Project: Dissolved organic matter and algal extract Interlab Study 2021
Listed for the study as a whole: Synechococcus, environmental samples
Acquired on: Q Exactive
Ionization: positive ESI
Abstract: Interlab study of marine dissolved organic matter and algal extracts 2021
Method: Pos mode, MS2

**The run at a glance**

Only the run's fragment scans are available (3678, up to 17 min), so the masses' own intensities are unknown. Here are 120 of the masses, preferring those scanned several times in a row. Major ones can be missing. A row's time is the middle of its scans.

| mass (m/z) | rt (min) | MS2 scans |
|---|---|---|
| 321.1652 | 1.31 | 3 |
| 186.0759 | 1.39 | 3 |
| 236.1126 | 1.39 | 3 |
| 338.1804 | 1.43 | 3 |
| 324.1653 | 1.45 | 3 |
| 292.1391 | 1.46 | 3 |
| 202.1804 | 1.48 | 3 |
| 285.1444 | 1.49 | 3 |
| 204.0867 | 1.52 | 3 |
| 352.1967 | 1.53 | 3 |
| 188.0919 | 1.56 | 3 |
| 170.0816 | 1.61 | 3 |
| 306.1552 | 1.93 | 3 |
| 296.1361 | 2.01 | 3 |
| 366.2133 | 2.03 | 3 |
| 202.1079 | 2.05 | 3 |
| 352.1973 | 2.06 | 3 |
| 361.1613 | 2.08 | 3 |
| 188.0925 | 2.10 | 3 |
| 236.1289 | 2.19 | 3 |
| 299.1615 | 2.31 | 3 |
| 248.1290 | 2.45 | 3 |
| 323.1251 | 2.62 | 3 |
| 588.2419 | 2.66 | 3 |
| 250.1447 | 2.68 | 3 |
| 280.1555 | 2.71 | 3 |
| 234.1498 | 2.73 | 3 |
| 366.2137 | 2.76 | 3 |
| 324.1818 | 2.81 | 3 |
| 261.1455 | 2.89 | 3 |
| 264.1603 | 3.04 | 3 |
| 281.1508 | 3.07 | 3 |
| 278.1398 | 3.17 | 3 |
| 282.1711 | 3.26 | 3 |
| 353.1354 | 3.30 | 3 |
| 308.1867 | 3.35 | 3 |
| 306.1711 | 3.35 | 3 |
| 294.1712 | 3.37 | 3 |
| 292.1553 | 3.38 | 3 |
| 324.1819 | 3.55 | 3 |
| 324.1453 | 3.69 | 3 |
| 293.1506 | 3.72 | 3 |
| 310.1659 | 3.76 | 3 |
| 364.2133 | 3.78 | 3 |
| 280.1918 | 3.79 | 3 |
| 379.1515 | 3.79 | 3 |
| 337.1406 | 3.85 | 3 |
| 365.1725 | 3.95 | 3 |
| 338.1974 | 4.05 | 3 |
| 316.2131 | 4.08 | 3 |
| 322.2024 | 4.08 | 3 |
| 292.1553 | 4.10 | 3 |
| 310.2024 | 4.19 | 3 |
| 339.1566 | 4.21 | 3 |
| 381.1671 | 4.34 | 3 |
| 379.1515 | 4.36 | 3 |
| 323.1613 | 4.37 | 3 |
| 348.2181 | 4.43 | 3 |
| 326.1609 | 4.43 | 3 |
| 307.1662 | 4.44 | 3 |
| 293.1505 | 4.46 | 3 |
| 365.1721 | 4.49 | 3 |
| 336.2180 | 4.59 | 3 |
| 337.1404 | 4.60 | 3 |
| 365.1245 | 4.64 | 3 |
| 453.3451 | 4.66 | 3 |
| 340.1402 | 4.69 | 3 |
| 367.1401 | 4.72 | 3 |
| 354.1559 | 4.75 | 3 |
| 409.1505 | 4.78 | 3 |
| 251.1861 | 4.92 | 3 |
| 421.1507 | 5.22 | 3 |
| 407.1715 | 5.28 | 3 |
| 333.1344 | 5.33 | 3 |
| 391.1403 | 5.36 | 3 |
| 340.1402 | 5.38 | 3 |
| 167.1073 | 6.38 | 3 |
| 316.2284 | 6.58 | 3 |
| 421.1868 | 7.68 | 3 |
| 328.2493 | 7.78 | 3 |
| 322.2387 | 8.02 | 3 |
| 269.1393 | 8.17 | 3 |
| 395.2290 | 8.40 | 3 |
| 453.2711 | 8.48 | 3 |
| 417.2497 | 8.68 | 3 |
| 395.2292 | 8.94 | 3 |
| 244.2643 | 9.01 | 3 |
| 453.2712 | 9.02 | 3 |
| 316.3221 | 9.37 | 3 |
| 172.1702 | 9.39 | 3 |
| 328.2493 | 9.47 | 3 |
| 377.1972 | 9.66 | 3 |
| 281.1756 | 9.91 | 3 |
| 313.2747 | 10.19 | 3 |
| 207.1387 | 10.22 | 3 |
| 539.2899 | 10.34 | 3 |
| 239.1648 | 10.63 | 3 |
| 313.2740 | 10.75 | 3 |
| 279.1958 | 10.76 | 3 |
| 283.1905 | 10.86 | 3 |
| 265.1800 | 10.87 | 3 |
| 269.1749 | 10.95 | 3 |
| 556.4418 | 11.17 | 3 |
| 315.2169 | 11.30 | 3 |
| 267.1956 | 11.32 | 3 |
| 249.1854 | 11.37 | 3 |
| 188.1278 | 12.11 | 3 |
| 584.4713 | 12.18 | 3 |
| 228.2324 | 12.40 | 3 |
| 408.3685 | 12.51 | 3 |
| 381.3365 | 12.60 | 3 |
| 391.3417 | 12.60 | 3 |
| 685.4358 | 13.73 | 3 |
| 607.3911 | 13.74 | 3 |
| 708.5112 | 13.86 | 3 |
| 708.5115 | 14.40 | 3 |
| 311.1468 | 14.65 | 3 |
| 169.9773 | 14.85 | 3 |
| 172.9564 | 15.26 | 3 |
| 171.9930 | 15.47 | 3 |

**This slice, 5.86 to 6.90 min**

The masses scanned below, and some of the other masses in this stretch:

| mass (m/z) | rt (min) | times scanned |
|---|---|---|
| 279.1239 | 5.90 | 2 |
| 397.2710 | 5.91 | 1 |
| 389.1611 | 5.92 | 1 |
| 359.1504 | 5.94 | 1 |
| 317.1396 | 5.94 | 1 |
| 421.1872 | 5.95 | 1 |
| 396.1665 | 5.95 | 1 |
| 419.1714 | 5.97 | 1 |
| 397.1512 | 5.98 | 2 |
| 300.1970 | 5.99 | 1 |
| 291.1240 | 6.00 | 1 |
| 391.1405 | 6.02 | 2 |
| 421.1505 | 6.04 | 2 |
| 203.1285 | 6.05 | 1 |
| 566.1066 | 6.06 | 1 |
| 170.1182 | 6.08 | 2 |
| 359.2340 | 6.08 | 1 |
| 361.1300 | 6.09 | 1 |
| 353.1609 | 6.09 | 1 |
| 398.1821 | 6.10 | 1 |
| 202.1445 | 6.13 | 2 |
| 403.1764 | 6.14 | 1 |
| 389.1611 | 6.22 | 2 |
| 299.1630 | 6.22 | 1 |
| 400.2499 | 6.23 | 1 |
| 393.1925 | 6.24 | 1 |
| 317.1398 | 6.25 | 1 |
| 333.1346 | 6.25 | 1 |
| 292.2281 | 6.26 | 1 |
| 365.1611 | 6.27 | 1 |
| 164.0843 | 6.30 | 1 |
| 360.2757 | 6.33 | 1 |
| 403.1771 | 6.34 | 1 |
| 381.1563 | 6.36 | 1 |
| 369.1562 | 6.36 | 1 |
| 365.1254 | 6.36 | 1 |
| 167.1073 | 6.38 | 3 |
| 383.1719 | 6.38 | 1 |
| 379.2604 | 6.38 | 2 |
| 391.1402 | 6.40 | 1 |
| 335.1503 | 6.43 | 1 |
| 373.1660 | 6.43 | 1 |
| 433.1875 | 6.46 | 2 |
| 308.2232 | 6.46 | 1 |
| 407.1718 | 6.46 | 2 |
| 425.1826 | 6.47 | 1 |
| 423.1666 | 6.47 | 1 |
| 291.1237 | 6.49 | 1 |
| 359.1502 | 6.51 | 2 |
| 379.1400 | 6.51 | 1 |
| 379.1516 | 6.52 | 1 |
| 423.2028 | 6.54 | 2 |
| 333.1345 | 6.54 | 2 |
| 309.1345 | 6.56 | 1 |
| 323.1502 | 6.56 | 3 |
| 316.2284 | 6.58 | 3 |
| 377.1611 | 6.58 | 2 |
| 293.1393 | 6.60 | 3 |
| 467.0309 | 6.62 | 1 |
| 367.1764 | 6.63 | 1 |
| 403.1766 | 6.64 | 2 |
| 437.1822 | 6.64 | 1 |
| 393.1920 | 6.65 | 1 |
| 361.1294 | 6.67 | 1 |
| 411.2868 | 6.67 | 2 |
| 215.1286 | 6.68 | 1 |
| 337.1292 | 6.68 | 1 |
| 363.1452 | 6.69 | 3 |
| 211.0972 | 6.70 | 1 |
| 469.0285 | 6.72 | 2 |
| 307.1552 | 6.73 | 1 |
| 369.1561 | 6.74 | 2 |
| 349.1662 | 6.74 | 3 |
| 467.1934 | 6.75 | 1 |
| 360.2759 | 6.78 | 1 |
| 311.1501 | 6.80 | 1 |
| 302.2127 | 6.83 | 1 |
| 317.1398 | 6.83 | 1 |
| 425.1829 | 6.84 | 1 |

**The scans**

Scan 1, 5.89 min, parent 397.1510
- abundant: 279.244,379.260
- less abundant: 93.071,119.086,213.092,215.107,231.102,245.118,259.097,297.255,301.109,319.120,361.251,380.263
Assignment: Likely calcium adduct ion: CaC13H29N2O9+. (p = 0.54)

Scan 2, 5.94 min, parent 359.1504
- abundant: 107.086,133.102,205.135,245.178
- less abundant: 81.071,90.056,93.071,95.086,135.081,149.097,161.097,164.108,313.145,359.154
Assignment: Likely formula C20H22O6 ([M+H]+, ion C20H23O6+). (p = 0.75).
Peaks:
81.071: C6H9+
93.071: C7H9+
95.086: C7H11+
107.086: C8H11+
135.081: C9H11O+
149.097: C10H13O+
161.097: C11H13O+
313.145: C19H21O4+ (CH2O2 lost)
359.154: C20H23O6+ precursor
Chance of each structure for C20H22O6 [M+H]+:
Triptonide, CC(C)C12OC1C1OC13C1(C)CCC4=C(COC4=O)C1CC1OC13C2=O, p=0.12
not listed, p=0.88

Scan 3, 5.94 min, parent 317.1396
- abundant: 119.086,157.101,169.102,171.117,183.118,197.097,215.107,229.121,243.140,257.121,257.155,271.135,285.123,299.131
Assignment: Ion formula probably C18H21O5+. (p = 0.90).
Peaks:
119.086: C9H11+
157.101: C12H13+
169.102: C13H13+
171.117: C13H15+
183.118: C14H15+
197.097: C14H13O+
215.107: C14H15O2+
243.140: C16H19O2+ (C2H2O3 lost)
271.135: C17H19O3+ (CH2O2 lost)

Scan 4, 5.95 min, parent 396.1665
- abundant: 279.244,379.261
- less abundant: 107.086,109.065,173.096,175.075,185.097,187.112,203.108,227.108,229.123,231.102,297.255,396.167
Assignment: Ion formula probably C19H26NO8+. (p = 0.54).
Peaks:
107.086: C8H11+
109.065: C7H9O+
173.096: C12H13O+
175.075: C11H11O2+
185.097: C13H13O+
187.112: C13H15O+
203.108: C13H15O2+
227.108: C15H15O2+
229.123: C15H17O2+
231.102: C14H15O3+
396.167: C19H26NO8+ precursor

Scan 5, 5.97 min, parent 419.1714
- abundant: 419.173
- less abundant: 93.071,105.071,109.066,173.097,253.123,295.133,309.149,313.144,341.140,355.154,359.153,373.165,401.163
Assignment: Composition C22H27O8+; not identified further. (p = 0.93).
Peaks:
93.071: C7H9+
105.071: C8H9+
109.066: C7H9O+
173.097: C12H13O+
253.123: C17H17O2+
295.133: C19H19O3+
309.149: C20H21O3+
313.144: C19H21O4+
341.140: C20H21O5+ (C2H6O3 lost)
355.154: C21H23O5+ (CH2O2 + H2O lost)
359.153: C20H23O6+ (C2H4O2 lost)
373.165: C21H25O6+ (CH2O2 lost)
401.163: C22H25O7+ (H2O lost)
419.173: C22H27O8+ precursor

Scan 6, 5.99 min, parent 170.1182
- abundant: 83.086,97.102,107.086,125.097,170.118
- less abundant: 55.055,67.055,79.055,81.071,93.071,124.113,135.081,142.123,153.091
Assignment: Composition C9H16NO2+; not identified further. (p = 1.00).
Peaks:
55.055: C4H7+
67.055: C5H7+
79.055: C6H7+ (C3H9NO2 lost)
81.071: C6H9+ (C3H7NO2 lost)
83.086: C6H11+ (C3H5NO2 lost)
93.071: C7H9+ (C2H7NO2 lost)
97.102: C7H13+ (C2H3NO2 lost)
107.086: C8H11+ (CH5NO2 lost)
124.113: C8H14N+ (CH2O2 lost)
125.097: C8H13O+ (CH3NO lost)
135.081: C9H11O+ (H2O + NH3 lost)
142.123: C8H16NO+ (CO lost)
153.091: C9H13O2+ (NH3 lost)
170.118: C9H16NO2+ precursor

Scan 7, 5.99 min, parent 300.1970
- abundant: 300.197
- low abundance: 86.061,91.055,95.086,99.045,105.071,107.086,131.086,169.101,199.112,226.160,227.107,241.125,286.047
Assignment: Likely formula C19H25NO2 ([M+H]+, ion C19H26NO2+). (p = 0.77).
Peaks:
86.061: C4H8NO+
91.055: C7H7+
95.086: C7H11+
99.045: C5H7O2+
105.071: C8H9+
107.086: C8H11+
131.086: C10H11+
169.101: C13H13+
199.112: C14H15O+
226.160: C16H20N+ (C3H6O2 lost)
227.107: C15H15O2+ (C4H11N lost)
241.125: C16H17O2+ (C3H9N lost)
300.197: C19H26NO2+ precursor

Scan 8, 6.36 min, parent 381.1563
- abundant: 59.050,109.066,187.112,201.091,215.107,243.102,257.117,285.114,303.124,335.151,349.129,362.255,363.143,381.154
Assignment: Composition C19H25O8+; not identified further. (p = 0.90).
Peaks:
59.050: C3H7O+
109.066: C7H9O+
187.112: C13H15O+
201.091: C13H13O2+
215.107: C14H15O2+
243.102: C15H15O3+
257.117: C16H17O3+
285.114: C17H17O4+
303.124: C17H19O5+ (C2H6O3 lost)
335.151: C18H23O6+ (CH2O2 lost)
349.129: C18H21O7+ (CH4O lost)
381.154: C19H25O8+ precursor

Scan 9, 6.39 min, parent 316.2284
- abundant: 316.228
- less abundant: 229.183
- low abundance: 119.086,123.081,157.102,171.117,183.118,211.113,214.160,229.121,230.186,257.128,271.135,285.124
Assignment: Composition C20H30NO2+; not identified further. (p = 0.91).
Peaks:
119.086: C9H11+
157.102: C12H13+
171.117: C13H15+
183.118: C14H15+
214.160: C15H20N+
229.183: C16H23N+•
316.228: C20H30NO2+ precursor

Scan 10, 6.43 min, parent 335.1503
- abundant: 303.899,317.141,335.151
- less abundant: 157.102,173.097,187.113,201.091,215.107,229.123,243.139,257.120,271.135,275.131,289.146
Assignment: Composition C18H23O6+; not identified further. (p = 1.00).
Peaks:
157.102: C12H13+
173.097: C12H13O+
187.113: C13H15O+
201.091: C13H13O2+
215.107: C14H15O2+
229.123: C15H17O2+
243.139: C16H19O2+ (C2H4O4 lost)
257.120: C16H17O3+ (C2H6O3 lost)
271.135: C17H19O3+ (CH2O2 + H2O lost)
289.146: C17H21O4+ (CH2O2 lost)
317.141: C18H21O5+ (H2O lost)
335.151: C18H23O6+ precursor

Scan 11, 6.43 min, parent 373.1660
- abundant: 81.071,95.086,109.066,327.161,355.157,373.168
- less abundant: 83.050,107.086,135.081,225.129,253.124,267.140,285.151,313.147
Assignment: Likely formula C21H24O6 ([M+H]+, ion C21H25O6+). (p = 0.71).
Peaks:
81.071: C6H9+
83.050: C5H7O+
95.086: C7H11+
107.086: C8H11+
109.066: C7H9O+
135.081: C9H11O+
225.129: C16H17O+
253.124: C17H17O2+
267.140: C18H19O2+
285.151: C18H21O3+ (C3H4O3 lost)
327.161: C20H23O4+ (CH2O2 lost)
355.157: C21H23O5+ (H2O lost)
373.168: C21H25O6+ precursor

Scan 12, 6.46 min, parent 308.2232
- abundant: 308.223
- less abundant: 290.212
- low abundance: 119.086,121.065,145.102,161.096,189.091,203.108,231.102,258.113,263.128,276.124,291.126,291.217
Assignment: Composition C18H30NO3+; not identified further. (p = 0.97).
Peaks:
119.086: C9H11+
121.065: C8H9O+
145.102: C11H13+
161.096: C11H13O+
290.212: C18H28NO2+ (H2O lost)
308.223: C18H30NO3+ precursor

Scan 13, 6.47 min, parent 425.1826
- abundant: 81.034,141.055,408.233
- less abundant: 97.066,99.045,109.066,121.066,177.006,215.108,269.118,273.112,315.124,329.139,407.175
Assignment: Ion formula probably C21H29O9+. (p = 0.79).
Peaks:
81.034: C5H5O+
97.066: C6H9O+
99.045: C5H7O2+
109.066: C7H9O+
121.066: C8H9O+
141.055: C7H9O3+
215.108: C14H15O2+
273.112: C16H17O4+
315.124: C18H19O5+
329.139: C19H21O5+
407.175: C21H27O8+ (H2O lost)

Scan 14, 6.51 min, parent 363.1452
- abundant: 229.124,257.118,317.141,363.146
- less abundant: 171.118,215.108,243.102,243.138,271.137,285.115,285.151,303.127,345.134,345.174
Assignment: Likely formula C19H22O7 ([M+H]+, ion C19H23O7+). (p = 0.92).
Peaks:
171.118: C13H15+
215.108: C14H15O2+
229.124: C15H17O2+
243.102: C15H15O3+
243.138: C16H19O2+
257.118: C16H17O3+
285.115: C17H17O4+ (C2H6O3 lost)
285.151: C18H21O3+ (CH2O4 lost)
317.141: C18H21O5+ (CH2O2 lost)
345.134: C19H21O6+ (H2O lost)
363.146: C19H23O7+ precursor
Chance of each structure for C19H22O7 [M+H]+:
Nagilactone C, CC(C)c1oc(=O)cc2c1C(O)C1OC(=O)C3(C)C(O)C4OC4C2(C)C13, p=0.06
CC1C(=O)OC2CC34C5OC(=O)C3(OC3OC(=O)C(C)C34C(C)C5C)C21, p=0.04
not listed, p=0.90

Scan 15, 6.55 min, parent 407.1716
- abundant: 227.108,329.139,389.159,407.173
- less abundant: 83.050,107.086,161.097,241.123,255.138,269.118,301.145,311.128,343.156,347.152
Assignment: Likely formula C21H26O8 ([M+H]+, ion C21H27O8+). (p = 0.91).
Peaks:
83.050: C5H7O+
107.086: C8H11+
161.097: C11H13O+
227.108: C15H15O2+
241.123: C16H17O2+
255.138: C17H19O2+
269.118: C17H17O3+
301.145: C18H21O4+
311.128: C19H19O4+
329.139: C19H21O5+ (C2H6O3 lost)
343.156: C20H23O5+ (CH2O2 + H2O lost)
347.152: C19H23O6+ (C2H4O2 lost)
389.159: C21H25O7+ (H2O lost)
407.173: C21H27O8+ precursor
Chance of each structure for C21H26O8 [M+H]+:
Ailantinol A, COC(=O)C(C)C1CC(=O)OC2CC3C(C)=CC(=O)C(O)C3(C)C3C(=O)OCC213, p=0.07
COC(=O)CC1C(C)C(=O)OC2CC3C(C)=CC(=O)C(O)C3(C)C3C(=O)OCC213, p=0.03
C=C1C(O)C2(O)OCC34C(CC5C(C)=CC(=O)C(O)C5(C)C23)OC(=O)C(OC)C14, p=0.03
not listed, p=0.87

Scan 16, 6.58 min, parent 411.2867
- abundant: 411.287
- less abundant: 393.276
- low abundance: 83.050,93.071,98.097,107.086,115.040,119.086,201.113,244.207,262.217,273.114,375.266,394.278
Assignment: Ion formula probably C22H39N2O5+. (p = 0.75).
Peaks:
83.050: C5H7O+
93.071: C7H9+
98.097: C6H12N+
107.086: C8H11+
115.040: C5H7O3+
119.086: C9H11+
201.113: C10H17O4+
244.207: C17H26N+
262.217: C17H28NO+
375.266: C22H35N2O3+ (2 H2O lost)
393.276: C22H37N2O4+ (H2O lost)
411.287: C22H39N2O5+ precursor

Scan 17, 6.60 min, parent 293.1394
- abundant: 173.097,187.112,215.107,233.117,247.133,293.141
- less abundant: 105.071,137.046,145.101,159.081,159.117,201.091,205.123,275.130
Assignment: Composition C16H21O5+; not identified further. (p = 1.00).
Peaks:
105.071: C8H9+
145.101: C11H13+
159.081: C11H11O+
159.117: C12H15+
173.097: C12H13O+
187.112: C13H15O+
201.091: C13H13O2+ (C3H8O3 lost)
205.123: C13H17O2+ (C3H4O3 lost)
215.107: C14H15O2+ (C2H6O3 lost)
233.117: C14H17O3+ (C2H4O2 lost)
247.133: C15H19O3+ (CH2O2 lost)
275.130: C16H19O4+ (H2O lost)
293.141: C16H21O5+ precursor

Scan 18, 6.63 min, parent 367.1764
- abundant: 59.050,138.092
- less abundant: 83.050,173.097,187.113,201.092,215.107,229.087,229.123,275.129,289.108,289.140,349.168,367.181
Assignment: Likely formula C19H26O7 ([M+H]+, ion C19H27O7+). (p = 0.74).
Peaks:
59.050: C3H7O+
83.050: C5H7O+
173.097: C12H13O+
187.113: C13H15O+
201.092: C13H13O2+
215.107: C14H15O2+
229.123: C15H17O2+
275.129: C16H19O4+ (C3H8O3 lost)
289.108: C16H17O5+
349.168: C19H25O6+ (H2O lost)

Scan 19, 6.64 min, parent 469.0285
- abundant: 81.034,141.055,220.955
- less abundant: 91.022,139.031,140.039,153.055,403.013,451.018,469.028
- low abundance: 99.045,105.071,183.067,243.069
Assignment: Mass differences fit H2O to 451.018. Low-mass fragments fit 105.071 C8H9+, 99.045 C5H7O2+, 81.034 C5H5O+.

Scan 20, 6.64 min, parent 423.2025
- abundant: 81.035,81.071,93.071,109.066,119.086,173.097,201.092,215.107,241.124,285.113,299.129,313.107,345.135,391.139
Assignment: Ion formula probably C22H31O8+. (p = 0.57).
Peaks:
81.035: C5H5O+
81.071: C6H9+
93.071: C7H9+
109.066: C7H9O+
119.086: C9H11+
173.097: C12H13O+
201.092: C13H13O2+
215.107: C14H15O2+
241.124: C16H17O2+
345.135: C19H21O6+
Chance of each structure for C22H30O8 [M+H]+:
OCC1OC2C=CC3OC4C(CC3OC2CC=CC1O)OC1CC=CCOC1C4O, p=0.33
not listed, p=0.67

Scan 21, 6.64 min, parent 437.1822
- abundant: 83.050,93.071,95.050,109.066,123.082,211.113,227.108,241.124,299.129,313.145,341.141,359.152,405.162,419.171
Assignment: Ion formula probably C22H29O9+. (p = 0.79).
Peaks:
83.050: C5H7O+
93.071: C7H9+
95.050: C6H7O+
109.066: C7H9O+
211.113: C15H15O+
227.108: C15H15O2+
241.124: C16H17O2+
299.129: C18H19O4+
313.145: C19H21O4+
341.141: C20H21O5+
359.152: C20H23O6+ (C2H6O3 lost)
419.171: C22H27O8+ (H2O lost)

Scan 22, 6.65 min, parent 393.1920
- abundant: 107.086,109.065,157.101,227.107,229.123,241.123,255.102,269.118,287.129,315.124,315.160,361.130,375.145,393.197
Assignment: Likely formula C21H28O7 ([M+H]+, ion C21H29O7+). (p = 0.86).
Peaks:
107.086: C8H11+
109.065: C7H9O+
157.101: C12H13+
227.107: C15H15O2+
229.123: C15H17O2+
241.123: C16H17O2+
287.129: C17H19O4+
315.124: C18H19O5+
315.160: C19H23O4+ (C2H6O3 lost)
393.197: C21H29O7+ precursor

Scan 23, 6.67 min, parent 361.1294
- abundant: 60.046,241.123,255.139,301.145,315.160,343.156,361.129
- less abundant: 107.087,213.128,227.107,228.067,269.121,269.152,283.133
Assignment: Ion formula probably C19H21O7+. The call may need more than this one scan. (p = 0.66).
Peaks:
107.087: C8H11+
213.128: C15H17O+
227.107: C15H15O2+
241.123: C16H17O2+
255.139: C17H19O2+
283.133: C18H19O3+ (CH2O4 lost)
361.129: C19H21O7+ precursor

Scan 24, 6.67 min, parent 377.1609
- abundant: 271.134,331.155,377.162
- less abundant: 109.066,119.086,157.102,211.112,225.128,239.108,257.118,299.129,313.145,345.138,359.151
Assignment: Likely formula C20H24O7 ([M+H]+, ion C20H25O7+). (p = 0.83).
Peaks:
109.066: C7H9O+
119.086: C9H11+
157.102: C12H13+
211.112: C15H15O+
225.128: C16H17O+
239.108: C16H15O2+
257.118: C16H17O3+
271.134: C17H19O3+
299.129: C18H19O4+ (C2H6O3 lost)
313.145: C19H21O4+ (CH2O2 + H2O lost)
331.155: C19H23O5+ (CH2O2 lost)
359.151: C20H23O6+ (H2O lost)
377.162: C20H25O7+ precursor

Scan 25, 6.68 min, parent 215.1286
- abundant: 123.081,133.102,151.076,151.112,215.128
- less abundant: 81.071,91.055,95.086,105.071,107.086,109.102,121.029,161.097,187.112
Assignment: Likely formula C11H18O4 ([M+H]+, ion C11H19O4+). (p = 0.86).
Peaks:
81.071: C6H9+
91.055: C7H7+
95.086: C7H11+
105.071: C8H9+
107.086: C8H11+
109.102: C8H13+
151.076: C9H11O2+
151.112: C10H15O+ (CH2O2 + H2O lost)
161.097: C11H13O+ (3 H2O lost)
215.128: C11H19O4+ precursor

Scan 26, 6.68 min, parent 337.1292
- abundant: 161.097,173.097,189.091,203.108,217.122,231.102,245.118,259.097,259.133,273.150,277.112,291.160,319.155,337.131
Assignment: Ion formula probably C17H21O7+. (p = 0.81).
Peaks:
161.097: C11H13O+
173.097: C12H13O+
189.091: C12H13O2+
203.108: C13H15O2+
217.122: C14H17O2+
231.102: C14H15O3+
245.118: C15H17O3+ (C2H4O4 lost)
259.097: C15H15O4+ (C2H6O3 lost)
259.133: C16H19O3+ (CH2O4 lost)
337.131: C17H21O7+ precursor

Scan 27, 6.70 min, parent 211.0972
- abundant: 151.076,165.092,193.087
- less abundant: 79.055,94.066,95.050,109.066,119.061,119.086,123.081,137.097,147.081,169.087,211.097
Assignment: Likely formula C11H14O4 ([M+H]+, ion C11H15O4+). (p = 0.79).
Peaks:
79.055: C6H7+
95.050: C6H7O+
109.066: C7H9O+
119.086: C9H11+ (C2H4O4 lost)
137.097: C9H13O+ (C2H2O3 lost)
147.081: C10H11O+ (CH2O2 + H2O lost)
151.076: C9H11O2+ (C2H4O2 lost)
165.092: C10H13O2+ (CH2O2 lost)
169.087: C9H13O3+ (C2H2O lost)
193.087: C11H13O3+ (H2O lost)
211.097: C11H15O4+ precursor

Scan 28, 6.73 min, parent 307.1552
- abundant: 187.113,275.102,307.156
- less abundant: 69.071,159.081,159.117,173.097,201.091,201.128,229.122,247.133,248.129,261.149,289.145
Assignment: Likely formula C17H22O5 ([M+H]+, ion C17H23O5+). (p = 0.77).
Peaks:
69.071: C5H9+
159.081: C11H11O+
159.117: C12H15+
173.097: C12H13O+
187.113: C13H15O+
201.091: C13H13O2+
201.128: C14H17O+
229.122: C15H17O2+ (C2H6O3 lost)
247.133: C15H19O3+ (C2H4O2 lost)
261.149: C16H21O3+ (CH2O2 lost)
289.145: C17H21O4+ (H2O lost)
307.156: C17H23O5+ precursor

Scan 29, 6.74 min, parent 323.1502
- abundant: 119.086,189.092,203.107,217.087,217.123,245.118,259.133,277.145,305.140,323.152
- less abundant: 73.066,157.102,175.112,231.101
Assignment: Likely formula C17H22O6 ([M+H]+, ion C17H23O6+). (p = 0.89).
Peaks:
73.066: C4H9O+
119.086: C9H11+
157.102: C12H13+
175.112: C12H15O+
189.092: C12H13O2+
203.107: C13H15O2+
217.087: C13H13O3+
217.123: C14H17O2+
231.101: C14H15O3+ (C3H8O3 lost)
245.118: C15H17O3+ (C2H6O3 lost)
259.133: C16H19O3+ (CH2O2 + H2O lost)
277.145: C16H21O4+ (CH2O2 lost)
305.140: C17H21O5+ (H2O lost)
323.152: C17H23O6+ precursor

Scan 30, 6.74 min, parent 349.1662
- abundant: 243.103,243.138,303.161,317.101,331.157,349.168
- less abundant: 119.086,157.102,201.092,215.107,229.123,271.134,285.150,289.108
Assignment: Composition C19H25O6+; not identified further. (p = 1.00).
Peaks:
119.086: C9H11+
157.102: C12H13+
201.092: C13H13O2+
215.107: C14H15O2+
229.123: C15H17O2+
243.103: C15H15O3+
243.138: C16H19O2+
271.134: C17H19O3+ (C2H6O3 lost)
285.150: C18H21O3+ (CH2O2 + H2O lost)
289.108: C16H17O5+ (C3H8O lost)
303.161: C18H23O4+ (CH2O2 lost)
331.157: C19H23O5+ (H2O lost)
349.168: C19H25O6+ precursor

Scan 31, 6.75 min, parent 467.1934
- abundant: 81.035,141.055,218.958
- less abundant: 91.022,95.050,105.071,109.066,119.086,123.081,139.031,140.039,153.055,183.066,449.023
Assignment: Likely formula C23H30O10 ([M+H]+, ion C23H31O10+). (p = 0.73).
Peaks:
81.035: C5H5O+
95.050: C6H7O+
105.071: C8H9+
109.066: C7H9O+
119.086: C9H11+
141.055: C7H9O3+
153.055: C8H9O3+
183.066: C9H11O4+

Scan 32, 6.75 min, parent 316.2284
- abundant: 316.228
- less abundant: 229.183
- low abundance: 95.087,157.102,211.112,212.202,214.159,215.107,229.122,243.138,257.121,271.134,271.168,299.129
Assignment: Ion formula probably C20H30NO2+. (p = 0.82).
Peaks:
95.087: C7H11+
157.102: C12H13+
212.202: C13H26NO+
214.159: C15H20N+
215.107: C14H15O2+
229.122: C15H17O2+ (C5H13N lost)
229.183: C16H23N+•
243.138: C16H19O2+ (C4H11N lost)
316.228: C20H30NO2+ precursor

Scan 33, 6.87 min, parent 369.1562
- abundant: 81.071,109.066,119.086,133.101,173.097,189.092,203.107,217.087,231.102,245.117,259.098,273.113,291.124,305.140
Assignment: Likely formula C18H24O8 ([M+H]+, ion C18H25O8+). (p = 0.91).
Peaks:
81.071: C6H9+
109.066: C7H9O+
119.086: C9H11+
173.097: C12H13O+
189.092: C12H13O2+
203.107: C13H15O2+
217.087: C13H13O3+
231.102: C14H15O3+
245.117: C15H17O3+
259.098: C15H15O4+
273.113: C16H17O4+
291.124: C16H19O5+ (C2H6O3 lost)
305.140: C17H21O5+ (CH2O2 + H2O lost)
Chance of each structure for C18H24O8 [M+H]+:
COC1OC(=O)C2(C)C(OC(C)=O)C34CC(=O)OC3(C)CCC4(O)C12C, p=0.08
COCC1=C2C(OC(C)=O)CC3(C)OC2(CC(C)(O)CCC3=O)OC1=O (in silico), p=0.05
not listed, p=0.87

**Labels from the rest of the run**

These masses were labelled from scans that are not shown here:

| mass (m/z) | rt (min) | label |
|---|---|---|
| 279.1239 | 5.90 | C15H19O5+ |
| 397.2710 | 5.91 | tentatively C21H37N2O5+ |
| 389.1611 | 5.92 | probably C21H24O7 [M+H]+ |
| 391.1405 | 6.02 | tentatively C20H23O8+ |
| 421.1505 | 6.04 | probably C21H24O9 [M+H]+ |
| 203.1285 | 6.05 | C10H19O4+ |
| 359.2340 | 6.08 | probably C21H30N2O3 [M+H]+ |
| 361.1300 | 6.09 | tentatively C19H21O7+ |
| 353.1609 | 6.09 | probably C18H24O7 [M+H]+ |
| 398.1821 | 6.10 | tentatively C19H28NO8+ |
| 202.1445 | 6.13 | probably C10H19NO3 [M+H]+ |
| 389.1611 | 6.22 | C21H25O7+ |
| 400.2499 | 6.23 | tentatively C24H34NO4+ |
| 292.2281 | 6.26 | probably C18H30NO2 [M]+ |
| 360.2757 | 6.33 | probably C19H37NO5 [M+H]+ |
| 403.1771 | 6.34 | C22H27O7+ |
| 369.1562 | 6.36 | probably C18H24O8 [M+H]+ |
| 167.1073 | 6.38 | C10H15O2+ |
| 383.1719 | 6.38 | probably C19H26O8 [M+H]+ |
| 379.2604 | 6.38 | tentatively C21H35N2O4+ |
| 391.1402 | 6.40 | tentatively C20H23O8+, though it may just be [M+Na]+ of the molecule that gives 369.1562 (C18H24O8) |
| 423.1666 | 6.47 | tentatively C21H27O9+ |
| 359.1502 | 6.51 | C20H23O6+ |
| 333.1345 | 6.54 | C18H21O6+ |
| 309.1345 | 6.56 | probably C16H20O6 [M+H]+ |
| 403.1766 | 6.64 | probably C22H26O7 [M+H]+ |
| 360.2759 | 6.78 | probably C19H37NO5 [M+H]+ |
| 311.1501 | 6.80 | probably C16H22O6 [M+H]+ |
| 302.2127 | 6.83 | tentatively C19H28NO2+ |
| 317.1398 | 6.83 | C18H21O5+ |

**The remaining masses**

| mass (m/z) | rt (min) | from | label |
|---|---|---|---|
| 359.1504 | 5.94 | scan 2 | probably C20H22O6 [M+H]+ |
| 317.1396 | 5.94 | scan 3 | tentatively C18H21O5+ |
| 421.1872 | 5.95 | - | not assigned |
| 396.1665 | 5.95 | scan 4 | tentatively C19H26NO8+ |
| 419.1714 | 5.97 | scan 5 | C22H27O8+ |
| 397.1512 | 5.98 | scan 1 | probably a calcium adduct ion |
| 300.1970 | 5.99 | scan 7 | probably C19H25NO2 [M+H]+ |
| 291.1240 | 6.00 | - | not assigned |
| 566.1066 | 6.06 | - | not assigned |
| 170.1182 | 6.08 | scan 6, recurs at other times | C9H16NO2+ (perhaps background, or a peak's tail) |
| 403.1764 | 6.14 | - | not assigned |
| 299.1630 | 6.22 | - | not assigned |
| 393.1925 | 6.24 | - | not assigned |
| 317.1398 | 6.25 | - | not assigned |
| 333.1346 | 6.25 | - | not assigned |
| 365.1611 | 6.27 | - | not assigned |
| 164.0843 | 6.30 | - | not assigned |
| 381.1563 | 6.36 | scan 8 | C19H25O8+ |
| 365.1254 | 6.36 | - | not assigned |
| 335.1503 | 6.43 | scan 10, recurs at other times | C18H23O6+ (perhaps background, or a peak's tail) |
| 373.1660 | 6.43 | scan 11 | probably C21H24O6 [M+H]+ |
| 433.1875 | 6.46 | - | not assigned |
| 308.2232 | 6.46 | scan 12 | C18H30NO3+ |
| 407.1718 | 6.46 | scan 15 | probably C21H26O8 [M+H]+ |
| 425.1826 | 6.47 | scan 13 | tentatively C21H29O9+ |
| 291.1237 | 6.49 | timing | probably [M+H-H2O]+ of the molecule that gives 309.1345 (C16H20O6) |
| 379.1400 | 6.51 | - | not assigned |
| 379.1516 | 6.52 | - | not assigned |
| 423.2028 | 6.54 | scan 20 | tentatively C22H31O8+ |
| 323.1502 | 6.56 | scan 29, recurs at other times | probably C17H22O6 [M+H]+ (perhaps background, or a peak's tail) |
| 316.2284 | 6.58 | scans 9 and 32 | C20H30NO2+ |
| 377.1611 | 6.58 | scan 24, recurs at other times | probably C20H24O7 [M+H]+ (perhaps background, or a peak's tail) |
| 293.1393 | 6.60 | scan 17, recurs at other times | C16H21O5+ (perhaps background, or a peak's tail) |
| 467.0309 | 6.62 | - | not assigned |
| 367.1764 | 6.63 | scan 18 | probably C19H26O7 [M+H]+ |
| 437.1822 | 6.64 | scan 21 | tentatively C22H29O9+ |
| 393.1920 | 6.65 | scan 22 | probably C21H28O7 [M+H]+ |
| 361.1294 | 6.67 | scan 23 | tentatively C19H21O7+ |
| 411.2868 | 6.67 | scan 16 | tentatively C22H39N2O5+ |
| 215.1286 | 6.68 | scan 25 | probably C11H18O4 [M+H]+ |
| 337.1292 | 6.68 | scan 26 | tentatively C17H21O7+ |
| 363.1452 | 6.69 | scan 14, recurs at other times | probably C19H22O7 [M+H]+ (perhaps background, or a peak's tail) |
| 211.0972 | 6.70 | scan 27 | probably C11H14O4 [M+H]+ |
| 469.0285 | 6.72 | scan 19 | not assigned |
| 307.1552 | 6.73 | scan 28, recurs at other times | probably C17H22O5 [M+H]+ (perhaps background, or a peak's tail) |
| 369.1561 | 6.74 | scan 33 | probably C18H24O8 [M+H]+ |
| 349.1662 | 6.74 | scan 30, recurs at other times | C19H25O6+ (perhaps background, or a peak's tail) |
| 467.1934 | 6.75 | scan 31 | probably C23H30O10 [M+H]+ |
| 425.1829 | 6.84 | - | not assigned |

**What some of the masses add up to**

- At 6.56 min, 2 masses probably come from one molecule, C16H20O6: 309.1345 [M+H]+ and 291.1237 [M+H-H2O]+.